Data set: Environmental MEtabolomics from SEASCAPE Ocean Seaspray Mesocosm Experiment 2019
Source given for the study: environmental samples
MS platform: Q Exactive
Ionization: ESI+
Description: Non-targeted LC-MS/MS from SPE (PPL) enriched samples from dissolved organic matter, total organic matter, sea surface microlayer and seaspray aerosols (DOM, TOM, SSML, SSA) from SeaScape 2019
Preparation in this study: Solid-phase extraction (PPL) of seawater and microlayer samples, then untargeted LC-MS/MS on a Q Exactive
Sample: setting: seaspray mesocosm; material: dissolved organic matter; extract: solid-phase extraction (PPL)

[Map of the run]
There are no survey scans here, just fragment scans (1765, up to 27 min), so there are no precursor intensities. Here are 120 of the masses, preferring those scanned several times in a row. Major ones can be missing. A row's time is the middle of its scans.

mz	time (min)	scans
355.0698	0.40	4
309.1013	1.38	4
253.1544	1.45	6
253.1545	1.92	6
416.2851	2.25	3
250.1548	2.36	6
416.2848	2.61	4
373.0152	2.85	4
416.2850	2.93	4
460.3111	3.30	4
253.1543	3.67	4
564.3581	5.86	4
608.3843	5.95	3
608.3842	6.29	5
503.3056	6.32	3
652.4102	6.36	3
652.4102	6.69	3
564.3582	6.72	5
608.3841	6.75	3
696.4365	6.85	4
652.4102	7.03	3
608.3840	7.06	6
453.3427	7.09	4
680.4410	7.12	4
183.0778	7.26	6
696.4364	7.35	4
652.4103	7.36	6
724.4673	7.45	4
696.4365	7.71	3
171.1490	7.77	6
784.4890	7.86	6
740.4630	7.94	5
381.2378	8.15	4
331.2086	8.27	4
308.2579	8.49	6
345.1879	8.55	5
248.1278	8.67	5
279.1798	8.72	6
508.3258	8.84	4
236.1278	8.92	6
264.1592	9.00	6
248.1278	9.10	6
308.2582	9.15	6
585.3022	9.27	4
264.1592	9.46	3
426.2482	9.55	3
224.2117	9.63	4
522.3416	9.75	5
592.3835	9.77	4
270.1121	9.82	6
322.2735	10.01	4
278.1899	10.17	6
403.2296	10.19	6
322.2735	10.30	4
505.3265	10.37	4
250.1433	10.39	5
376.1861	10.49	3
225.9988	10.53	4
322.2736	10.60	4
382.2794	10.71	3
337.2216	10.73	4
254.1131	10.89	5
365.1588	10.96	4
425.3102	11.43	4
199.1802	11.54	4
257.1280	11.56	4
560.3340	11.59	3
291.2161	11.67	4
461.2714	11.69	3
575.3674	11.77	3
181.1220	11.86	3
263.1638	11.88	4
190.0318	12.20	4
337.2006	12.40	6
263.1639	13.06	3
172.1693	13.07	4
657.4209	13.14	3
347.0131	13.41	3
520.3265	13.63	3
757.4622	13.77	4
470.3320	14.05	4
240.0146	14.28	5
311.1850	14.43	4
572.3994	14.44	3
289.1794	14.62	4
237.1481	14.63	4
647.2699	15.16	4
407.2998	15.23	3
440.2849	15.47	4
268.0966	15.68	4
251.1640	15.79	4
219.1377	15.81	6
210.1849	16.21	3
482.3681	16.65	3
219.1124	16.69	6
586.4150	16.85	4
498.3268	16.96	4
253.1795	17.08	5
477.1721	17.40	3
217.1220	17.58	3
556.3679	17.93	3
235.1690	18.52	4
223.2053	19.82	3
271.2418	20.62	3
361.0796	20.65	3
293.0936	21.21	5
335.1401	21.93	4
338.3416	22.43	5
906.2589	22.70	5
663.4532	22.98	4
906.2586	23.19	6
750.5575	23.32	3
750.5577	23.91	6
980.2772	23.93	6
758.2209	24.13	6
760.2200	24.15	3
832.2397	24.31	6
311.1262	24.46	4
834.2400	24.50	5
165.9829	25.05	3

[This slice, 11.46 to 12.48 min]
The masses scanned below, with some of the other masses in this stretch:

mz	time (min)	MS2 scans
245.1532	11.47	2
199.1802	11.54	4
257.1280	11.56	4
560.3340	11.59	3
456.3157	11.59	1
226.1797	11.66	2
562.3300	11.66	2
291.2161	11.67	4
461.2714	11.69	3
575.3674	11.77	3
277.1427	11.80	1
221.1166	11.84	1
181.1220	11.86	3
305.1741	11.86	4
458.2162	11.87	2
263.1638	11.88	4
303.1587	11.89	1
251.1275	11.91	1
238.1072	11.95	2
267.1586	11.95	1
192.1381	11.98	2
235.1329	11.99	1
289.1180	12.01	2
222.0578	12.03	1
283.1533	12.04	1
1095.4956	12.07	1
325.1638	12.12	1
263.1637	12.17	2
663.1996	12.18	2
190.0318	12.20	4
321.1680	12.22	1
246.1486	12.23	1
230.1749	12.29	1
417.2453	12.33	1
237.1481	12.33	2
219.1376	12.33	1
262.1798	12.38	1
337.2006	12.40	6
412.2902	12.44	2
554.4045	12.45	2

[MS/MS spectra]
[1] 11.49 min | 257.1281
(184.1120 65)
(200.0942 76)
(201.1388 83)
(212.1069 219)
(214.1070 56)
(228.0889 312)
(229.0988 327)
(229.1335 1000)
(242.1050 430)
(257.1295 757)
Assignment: Precursor loses CO to 229.1335, CH3NO to 212.1069. Formula: undetermined. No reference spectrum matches.

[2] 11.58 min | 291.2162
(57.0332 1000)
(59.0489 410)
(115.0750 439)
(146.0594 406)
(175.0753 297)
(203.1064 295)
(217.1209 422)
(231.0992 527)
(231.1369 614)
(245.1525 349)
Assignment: Ion formula probably C15H31O5+. This scan alone may not settle the call.

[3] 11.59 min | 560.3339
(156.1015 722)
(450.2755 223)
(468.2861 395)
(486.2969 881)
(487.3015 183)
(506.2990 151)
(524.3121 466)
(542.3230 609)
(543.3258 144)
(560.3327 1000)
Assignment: Precursor loses H2O to 542.3230, 2 H2O to 524.3121. Fragments with one fitting formula: 156.1015 C8H14NO2+. Formula: undetermined. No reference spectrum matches.

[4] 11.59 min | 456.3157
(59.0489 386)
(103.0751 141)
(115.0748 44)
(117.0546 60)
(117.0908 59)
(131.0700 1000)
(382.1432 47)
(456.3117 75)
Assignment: C21H46NO9+; most likely C21H42O9 as [M+NH4]+. No structure assigned. Class: Organooxygen compounds.
Peak assignments: 59.0489: C3H7O+ | 103.0751: C5H11O2+ | 115.0748: C6H11O2+ | 117.0546: C5H9O3+ | 117.0908: C6H13O2+ | 131.0700: C6H11O3+ | 456.3117: C21H46NO9+ (precursor)
Chance of each structure for C21H42O9 [M+NH4]+: CC(O)COC(C)COC(C)COC(C)COC(C)COC(C)COC(C)C(=O)O (in silico): 0.15 | CC(O)COC(C)COC(C)COC(C)COC(C)COC(C)COCCC(=O)O: 0.05 | other: 0.80

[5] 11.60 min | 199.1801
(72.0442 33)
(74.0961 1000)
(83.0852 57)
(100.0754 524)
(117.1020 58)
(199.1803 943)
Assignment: C11H23N2O+; most likely C11H22N2O as [M+H]+. No structure assigned. Class: Organic carbonic acids and derivatives.
Peak assignments: 74.0961: C4H12N+ | 83.0852: C6H11+ | 100.0754: C5H10NO+ | 117.1020: C5H13N2O+ | 199.1803: C11H23N2O+ (precursor)
Chance of each structure for C11H22N2O [M+H]+: 3-cyclohexyl-1,1-diethylurea, CCN(CC)C(=O)NC1CCCCC1: 0.20 | other: 0.80

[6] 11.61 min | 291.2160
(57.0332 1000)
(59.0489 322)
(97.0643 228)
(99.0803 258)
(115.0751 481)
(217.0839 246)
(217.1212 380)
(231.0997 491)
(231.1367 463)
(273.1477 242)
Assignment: C15H31O5+; most likely C15H30O5 as [M+H]+. No structure assigned.

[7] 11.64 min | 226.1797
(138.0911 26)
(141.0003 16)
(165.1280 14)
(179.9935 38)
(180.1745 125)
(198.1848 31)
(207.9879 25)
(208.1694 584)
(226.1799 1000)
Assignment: C13H24NO2+; most likely C13H23NO2 as [M+H]+. No structure assigned.
Peak assignments: 138.0911: C8H12NO+ | 180.1745: C12H22N+ | 198.1848: C12H24NO+ | 208.1694: C13H22NO+ | 226.1799: C13H24NO2+ (precursor)

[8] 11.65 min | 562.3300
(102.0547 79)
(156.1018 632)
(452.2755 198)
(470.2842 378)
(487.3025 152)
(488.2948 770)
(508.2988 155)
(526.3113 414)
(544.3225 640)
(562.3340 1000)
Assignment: Precursor loses 3 H2O to 508.2988. Fragments with one fitting formula: 156.1018 C8H14NO2+, 102.0547 C4H8NO2+. Formula: undetermined. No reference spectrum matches.

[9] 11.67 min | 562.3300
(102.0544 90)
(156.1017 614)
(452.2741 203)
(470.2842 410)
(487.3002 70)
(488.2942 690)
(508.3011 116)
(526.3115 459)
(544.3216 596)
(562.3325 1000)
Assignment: Fragments with one fitting formula: 156.1017 C8H14NO2+, 102.0544 C4H8NO2+. Formula: undetermined. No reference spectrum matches.

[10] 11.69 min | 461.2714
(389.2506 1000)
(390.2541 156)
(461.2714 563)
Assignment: C21H42NaO9+; most likely C21H42O9 as [M+Na]+. No structure assigned.
Peak assignments: 389.2506: C18H38NaO7+ | 461.2714: C21H42NaO9+ (precursor)
Chance of each structure for C21H42O9 [M+Na]+: CC(O)COC(C)COC(C)COC(C)COC(C)COC(C)COCCC(=O)O: 0.24 | CC(O)COC(C)COC(C)COC(C)COC(C)COC(C)COC(C)C(=O)O (in silico): 0.11 | other: 0.65

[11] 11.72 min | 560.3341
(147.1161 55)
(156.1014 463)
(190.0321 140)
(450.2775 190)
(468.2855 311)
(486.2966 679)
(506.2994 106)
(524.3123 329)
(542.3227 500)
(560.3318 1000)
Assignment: Precursor loses H2O to 542.3227, 2 H2O to 524.3123. Fragments with one fitting formula: 156.1014 C8H14NO2+, 147.1161 C11H15+. Candidate ion formulas, none certain: C33H47NNaO5+, score 0.21. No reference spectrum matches.

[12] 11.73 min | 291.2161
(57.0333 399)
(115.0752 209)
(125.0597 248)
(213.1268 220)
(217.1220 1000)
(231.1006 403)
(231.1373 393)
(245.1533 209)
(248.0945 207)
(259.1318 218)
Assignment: Ion formula C15H31O5+; adduct and structure open. This scan alone may not settle the call.

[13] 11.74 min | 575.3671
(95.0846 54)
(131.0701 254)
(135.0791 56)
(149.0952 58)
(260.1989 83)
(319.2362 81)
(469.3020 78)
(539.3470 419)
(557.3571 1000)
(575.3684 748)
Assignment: Ion formula probably C32H51N2O7+.
Peak assignments: 95.0846: C7H11+ | 131.0701: C6H11O3+ | 149.0952: C10H13O+ | 539.3470: C32H47N2O5+ | 557.3571: C32H49N2O6+ | 575.3684: C32H51N2O7+ (precursor)

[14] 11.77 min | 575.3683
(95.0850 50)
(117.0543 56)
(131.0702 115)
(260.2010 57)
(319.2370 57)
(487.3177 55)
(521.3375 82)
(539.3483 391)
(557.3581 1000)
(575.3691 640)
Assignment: Ion formula probably C32H51N2O7+. This scan alone may not settle the call.
Peak assignments: 95.0850: C7H11+ | 117.0543: C5H9O3+ | 131.0702: C6H11O3+ | 260.2010: C17H26NO+ | 319.2370: C19H31N2O2+ | 521.3375: C32H45N2O4+ | 539.3483: C32H47N2O5+ | 557.3581: C32H49N2O6+ | 575.3691: C32H51N2O7+ (precursor)

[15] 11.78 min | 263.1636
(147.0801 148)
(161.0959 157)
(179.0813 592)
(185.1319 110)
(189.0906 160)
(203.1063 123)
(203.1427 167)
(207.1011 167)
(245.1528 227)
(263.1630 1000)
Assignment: Ion formula C16H23O3+; adduct and structure open.
Peak assignments: 147.0801: C10H11O+ | 161.0959: C11H13O+ | 185.1319: C14H17+ | 189.0906: C12H13O2+ | 203.1063: C13H15O2+ | 203.1427: C14H19O+ | 207.1011: C12H15O3+ | 245.1528: C16H21O2+ | 263.1630: C16H23O3+ (precursor)

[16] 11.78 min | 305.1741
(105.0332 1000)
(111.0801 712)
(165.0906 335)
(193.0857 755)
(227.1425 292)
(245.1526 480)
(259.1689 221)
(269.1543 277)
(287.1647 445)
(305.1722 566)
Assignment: Ion formula C18H25O4+; adduct and structure open.
Peak assignments: 105.0332: C7H5O+ | 111.0801: C7H11O+ | 165.0906: C10H13O2+ | 193.0857: C11H13O3+ | 227.1425: C16H19O+ | 245.1526: C16H21O2+ | 259.1689: C17H23O2+ | 305.1722: C18H25O4+ (precursor)

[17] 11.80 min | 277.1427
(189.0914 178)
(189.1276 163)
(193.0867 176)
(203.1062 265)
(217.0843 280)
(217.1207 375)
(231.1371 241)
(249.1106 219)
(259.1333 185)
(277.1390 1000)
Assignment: Precursor loses C2H4 to 249.1106, CH2O2 to 231.1371, C2H4O2 to 217.1207. Formula: undetermined. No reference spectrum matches.

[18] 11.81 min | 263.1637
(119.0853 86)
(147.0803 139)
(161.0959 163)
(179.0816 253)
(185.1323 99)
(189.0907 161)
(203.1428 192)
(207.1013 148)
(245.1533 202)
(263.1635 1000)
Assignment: Ion formula C16H23O3+; adduct and structure open.
Peak assignments: 119.0853: C9H11+ | 147.0803: C10H11O+ | 161.0959: C11H13O+ | 185.1323: C14H17+ | 189.0907: C12H13O2+ | 203.1428: C14H19O+ | 207.1013: C12H15O3+ | 245.1533: C16H21O2+ | 263.1635: C16H23O3+ (precursor)

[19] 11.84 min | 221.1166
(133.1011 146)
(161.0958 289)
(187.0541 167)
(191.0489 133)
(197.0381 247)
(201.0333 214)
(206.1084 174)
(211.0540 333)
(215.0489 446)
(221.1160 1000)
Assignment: Ion formula probably C13H17O3+.

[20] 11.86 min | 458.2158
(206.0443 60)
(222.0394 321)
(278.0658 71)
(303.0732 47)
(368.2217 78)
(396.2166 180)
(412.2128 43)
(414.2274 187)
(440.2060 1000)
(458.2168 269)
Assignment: C25H32NO7+; most likely C25H31NO7 as [M+H]+. No structure assigned.
Peak assignments: 206.0443: C10H8NO4+ | 222.0394: C10H8NO5+ | 278.0658: C13H12NO6+ | 368.2217: C23H30NO3+ | 396.2166: C24H30NO4+ | 414.2274: C24H32NO5+ | 440.2060: C25H30NO6+ | 458.2168: C25H32NO7+ (precursor)
Chance of each structure for C25H31NO7 [M+H]+: Thallusin, CC1(C)CCCC2(C)C1CCC1(C)OC(C(=O)O)=C(c3ccc(C(=O)O)nc3C(=O)O)CC12: 0.34 | other: 0.66

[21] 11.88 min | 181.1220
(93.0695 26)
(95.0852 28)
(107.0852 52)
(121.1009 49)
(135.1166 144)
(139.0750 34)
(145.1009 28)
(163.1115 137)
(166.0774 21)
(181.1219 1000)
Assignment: [M+H]+, C11H16O2, CC1(C)CCCC2(C)OC(=O)C=C12, Dihydroactinidiolide [level 2]. Belongs to Benzofurans.
Peak assignments: 93.0695: C7H9+ | 95.0852: C7H11+ | 107.0852: C8H11+ | 121.1009: C9H13+ | 135.1166: C10H15+ | 139.0750: C8H11O2+ | 145.1009: C11H13+ | 163.1115: C11H15O+ | 181.1219: C11H17O2+ (precursor)

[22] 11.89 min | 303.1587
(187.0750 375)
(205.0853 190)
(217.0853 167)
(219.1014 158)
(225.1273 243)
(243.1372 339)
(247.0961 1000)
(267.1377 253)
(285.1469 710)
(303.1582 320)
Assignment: Ion formula C18H23O4+; adduct and structure open.
Peak assignments: 187.0750: C12H11O2+ | 205.0853: C12H13O3+ | 217.0853: C13H13O3+ | 219.1014: C13H15O3+ | 225.1273: C16H17O+ | 243.1372: C16H19O2+ | 247.0961: C14H15O4+ | 267.1377: C18H19O2+ | 303.1582: C18H23O4+ (precursor)

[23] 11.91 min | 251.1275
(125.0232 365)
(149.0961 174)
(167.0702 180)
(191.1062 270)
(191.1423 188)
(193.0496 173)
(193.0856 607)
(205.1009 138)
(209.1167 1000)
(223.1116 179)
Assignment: C14H19O4+; most likely C14H18O4 as [M+H]+. No structure assigned.
Peak assignments: 125.0232: C6H5O3+ | 149.0961: C10H13O+ | 167.0702: C9H11O3+ | 191.1062: C12H15O2+ | 193.0496: C10H9O4+ | 193.0856: C11H13O3+ | 209.1167: C12H17O3+

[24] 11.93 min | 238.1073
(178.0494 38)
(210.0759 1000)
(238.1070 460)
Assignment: Ion formula C12H16NO4+; adduct and structure open.
Peak assignments: 210.0759: C10H12NO4+ | 238.1070: C12H16NO4+ (precursor)
Chance of each structure for C12H15NO4 [M+H]+: 5-O-ethyl 3-O-methyl 2,6-dimethylpyridine-3,5-dicarboxylate, CCOC(=O)c1cc(C(=O)OC)c(C)nc1C: 0.21 | other: 0.79

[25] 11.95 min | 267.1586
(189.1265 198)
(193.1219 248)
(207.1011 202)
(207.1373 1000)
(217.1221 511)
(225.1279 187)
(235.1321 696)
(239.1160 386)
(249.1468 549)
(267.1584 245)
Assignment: C15H23O4+; most likely C15H22O4 as [M+H]+. No structure assigned.
Peak assignments: 189.1265: C13H17O+ | 193.1219: C12H17O2+ | 207.1011: C12H15O3+ | 207.1373: C13H19O2+ | 217.1221: C14H17O2+ | 235.1321: C14H19O3+ | 267.1584: C15H23O4+ (precursor)

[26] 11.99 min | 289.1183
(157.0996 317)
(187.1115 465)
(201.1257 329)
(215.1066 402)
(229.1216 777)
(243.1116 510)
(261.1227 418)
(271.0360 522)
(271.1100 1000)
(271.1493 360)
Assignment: Ion formula probably C15H17N2O4+. This scan alone may not settle the call.

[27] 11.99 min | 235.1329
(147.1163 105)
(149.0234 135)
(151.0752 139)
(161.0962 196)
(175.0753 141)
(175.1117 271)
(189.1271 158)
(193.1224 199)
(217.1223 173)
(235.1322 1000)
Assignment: Ion formula C14H19O3+; adduct and structure open.
Peak assignments: 147.1163: C11H15+ | 149.0234: C8H5O3+ | 151.0752: C9H11O2+ | 161.0962: C11H13O+ | 175.0753: C11H11O2+ | 175.1117: C12H15O+ | 189.1271: C13H17O+ | 193.1224: C12H17O2+ | 217.1223: C14H17O2+ | 235.1322: C14H19O3+ (precursor)

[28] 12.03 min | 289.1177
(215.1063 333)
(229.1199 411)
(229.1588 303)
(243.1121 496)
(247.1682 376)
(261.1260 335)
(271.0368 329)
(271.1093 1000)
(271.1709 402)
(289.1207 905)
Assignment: Ion formula probably C15H17N2O4+.

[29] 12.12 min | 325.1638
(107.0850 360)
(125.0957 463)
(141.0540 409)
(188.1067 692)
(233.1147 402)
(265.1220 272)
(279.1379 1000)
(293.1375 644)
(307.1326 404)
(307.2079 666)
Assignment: Precursor loses CH4O to 293.1375. Fragments with one fitting formula: 141.0540 C7H9O3+, 125.0957 C8H13O+, 107.0850 C8H11+. Formula: undetermined. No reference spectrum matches.

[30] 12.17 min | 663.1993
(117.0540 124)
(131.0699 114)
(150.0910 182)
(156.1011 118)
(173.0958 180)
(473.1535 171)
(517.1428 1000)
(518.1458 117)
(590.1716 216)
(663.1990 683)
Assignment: Fragments with one fitting formula: 156.1011 C8H14NO2+, 150.0910 C9H12NO+, 131.0699 C6H11O3+, 117.0540 C5H9O3+. Formula: undetermined. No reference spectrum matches.

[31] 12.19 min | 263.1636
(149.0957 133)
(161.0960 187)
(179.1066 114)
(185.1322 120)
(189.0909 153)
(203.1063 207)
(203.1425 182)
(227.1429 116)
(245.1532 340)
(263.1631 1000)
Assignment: C16H23O3+; most likely C16H22O3 as [M+H]+. No structure assigned.
Peak assignments: 149.0957: C10H13O+ | 161.0960: C11H13O+ | 179.1066: C11H15O2+ | 185.1322: C14H17+ | 189.0909: C12H13O2+ | 203.1063: C13H15O2+ | 203.1425: C14H19O+ | 227.1429: C16H19O+ | 245.1532: C16H21O2+ | 263.1631: C16H23O3+ (precursor)

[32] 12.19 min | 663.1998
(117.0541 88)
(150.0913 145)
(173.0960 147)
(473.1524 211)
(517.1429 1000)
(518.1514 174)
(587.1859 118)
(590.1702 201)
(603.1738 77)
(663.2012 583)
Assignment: Precursor loses C6H10O4 to 517.1429. Fragments with one fitting formula: 150.0913 C9H12NO+, 117.0541 C5H9O3+. Formula: undetermined. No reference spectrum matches.

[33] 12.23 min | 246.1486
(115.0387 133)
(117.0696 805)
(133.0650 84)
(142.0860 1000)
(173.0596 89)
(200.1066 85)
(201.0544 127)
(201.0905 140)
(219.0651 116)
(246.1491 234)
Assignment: Ion formula C15H20NO2+; adduct and structure open.
Peak assignments: 117.0696: C9H9+ | 133.0650: C9H9O+ | 142.0860: C7H12NO2+ | 173.0596: C11H9O2+ | 200.1066: C13H14NO+ | 201.0905: C13H13O2+ | 246.1491: C15H20NO2+ (precursor)

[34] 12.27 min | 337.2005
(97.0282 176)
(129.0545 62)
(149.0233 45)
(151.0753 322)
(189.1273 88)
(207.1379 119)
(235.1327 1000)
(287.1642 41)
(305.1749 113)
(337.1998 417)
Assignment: Ion formula C19H29O5+; adduct and structure open.
Peak assignments: 97.0282: C5H5O2+ | 129.0545: C6H9O3+ | 149.0233: C8H5O3+ | 151.0753: C9H11O2+ | 189.1273: C13H17O+ | 207.1379: C13H19O2+ | 235.1327: C14H19O3+ | 287.1642: C18H23O3+ | 305.1749: C18H25O4+ | 337.1998: C19H29O5+ (precursor)

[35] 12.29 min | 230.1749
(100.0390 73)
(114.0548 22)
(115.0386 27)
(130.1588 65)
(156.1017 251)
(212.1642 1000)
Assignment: C12H24NO3+; most likely C12H23NO3 as [M+H]+. No structure assigned. Class: Fatty Acyls.
Peak assignments: 100.0390: C4H6NO2+ | 130.1588: C8H20N+ | 156.1017: C8H14NO2+ | 212.1642: C12H22NO2+
Chance of each structure for C12H23NO3 [M+H]+: 4-(dibutylamino)-4-oxobutanoic acid, CCCCN(CCCC)C(=O)CCC(=O)O: 0.32 | 4-(octylamino)-4-oxobutanoic acid, CCCCCCCCNC(=O)CCC(=O)O: 0.04 | 4-[bis(2-methylpropyl)amino]-4-oxobutanoic acid, CC(C)CN(CC(C)C)C(=O)CCC(=O)O: 0.04 | other: 0.60

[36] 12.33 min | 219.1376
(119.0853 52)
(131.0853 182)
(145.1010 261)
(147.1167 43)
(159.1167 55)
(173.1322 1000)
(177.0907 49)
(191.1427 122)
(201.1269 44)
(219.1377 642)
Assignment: Ion formula C14H19O2+; adduct and structure open.
Peak assignments: 119.0853: C9H11+ | 131.0853: C10H11+ | 145.1010: C11H13+ | 147.1167: C11H15+ | 159.1167: C12H15+ | 173.1322: C13H17+ | 177.0907: C11H13O2+ | 191.1427: C13H19O+ | 201.1269: C14H17O+ | 219.1377: C14H19O2+ (precursor)

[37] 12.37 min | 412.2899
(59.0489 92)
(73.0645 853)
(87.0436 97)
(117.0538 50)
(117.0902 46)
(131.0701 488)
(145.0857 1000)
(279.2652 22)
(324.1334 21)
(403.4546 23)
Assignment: Ion formula probably C19H42NO8+.
Peak assignments: 59.0489: C3H7O+ | 73.0645: C4H9O+ | 87.0436: C4H7O2+ | 117.0538: C5H9O3+ | 117.0902: C6H13O2+ | 131.0701: C6H11O3+ | 145.0857: C7H13O3+

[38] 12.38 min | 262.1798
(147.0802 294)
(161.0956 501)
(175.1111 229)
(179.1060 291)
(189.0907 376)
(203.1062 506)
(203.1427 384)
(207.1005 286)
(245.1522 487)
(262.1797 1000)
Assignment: Ion formula probably C16H24NO2+.
Peak assignments: 147.0802: C10H11O+ | 161.0956: C11H13O+ | 175.1111: C12H15O+ | 179.1060: C11H15O2+ | 189.0907: C12H13O2+ | 203.1062: C13H15O2+ | 203.1427: C14H19O+ | 245.1522: C16H21O2+ | 262.1797: C16H24NO2+ (precursor)

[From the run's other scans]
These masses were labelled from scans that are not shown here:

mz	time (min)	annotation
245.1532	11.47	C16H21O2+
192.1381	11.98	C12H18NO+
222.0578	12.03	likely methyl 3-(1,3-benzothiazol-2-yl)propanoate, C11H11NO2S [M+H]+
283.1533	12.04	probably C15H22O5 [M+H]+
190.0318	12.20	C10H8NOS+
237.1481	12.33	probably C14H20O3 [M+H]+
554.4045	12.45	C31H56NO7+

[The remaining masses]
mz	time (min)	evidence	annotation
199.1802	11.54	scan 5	probably C11H22N2O [M+H]+
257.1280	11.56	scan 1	no label
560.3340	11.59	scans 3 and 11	no label
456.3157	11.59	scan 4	probably C21H42O9 [M+NH4]+
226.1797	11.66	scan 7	probably C13H23NO2 [M+H]+
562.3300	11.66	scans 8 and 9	no label
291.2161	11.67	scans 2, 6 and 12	probably C15H30O5 [M+H]+
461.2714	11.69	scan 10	probably C21H42O9 [M+Na]+
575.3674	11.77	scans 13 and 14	tentatively C32H51N2O7+
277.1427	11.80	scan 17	no label
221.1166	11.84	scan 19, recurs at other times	tentatively C13H17O3+ (perhaps background, or a peak's tail)
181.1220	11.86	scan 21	putatively Dihydroactinidiolide, C11H16O2 [M+H]+
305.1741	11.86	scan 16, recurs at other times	C18H25O4+ (perhaps background, or a peak's tail)
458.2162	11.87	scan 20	probably C25H31NO7 [M+H]+
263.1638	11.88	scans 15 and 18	C16H23O3+
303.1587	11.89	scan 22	C18H23O4+
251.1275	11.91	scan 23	probably C14H18O4 [M+H]+
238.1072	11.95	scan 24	C12H16NO4+
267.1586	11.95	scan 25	probably C15H22O4 [M+H]+
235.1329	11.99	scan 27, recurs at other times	C14H19O3+ (perhaps background, or a peak's tail)
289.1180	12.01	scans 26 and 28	tentatively C15H17N2O4+
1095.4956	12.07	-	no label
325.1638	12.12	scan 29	no label
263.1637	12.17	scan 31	probably C16H22O3 [M+H]+
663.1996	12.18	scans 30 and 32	no label
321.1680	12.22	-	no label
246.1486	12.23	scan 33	C15H20NO2+
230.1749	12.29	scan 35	probably C12H23NO3 [M+H]+
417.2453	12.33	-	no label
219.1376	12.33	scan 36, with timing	probably [M+H-H2O]+ of the molecule that gives 237.1481 (C14H20O3)
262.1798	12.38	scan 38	tentatively C16H24NO2+
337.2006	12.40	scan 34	C19H29O5+
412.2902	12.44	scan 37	tentatively C19H42NO8+

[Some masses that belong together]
- At 12.33 min, 2 masses probably come from one molecule, C14H20O3: 237.1481 [M+H]+ and 219.1376 [M+H-H2O]+.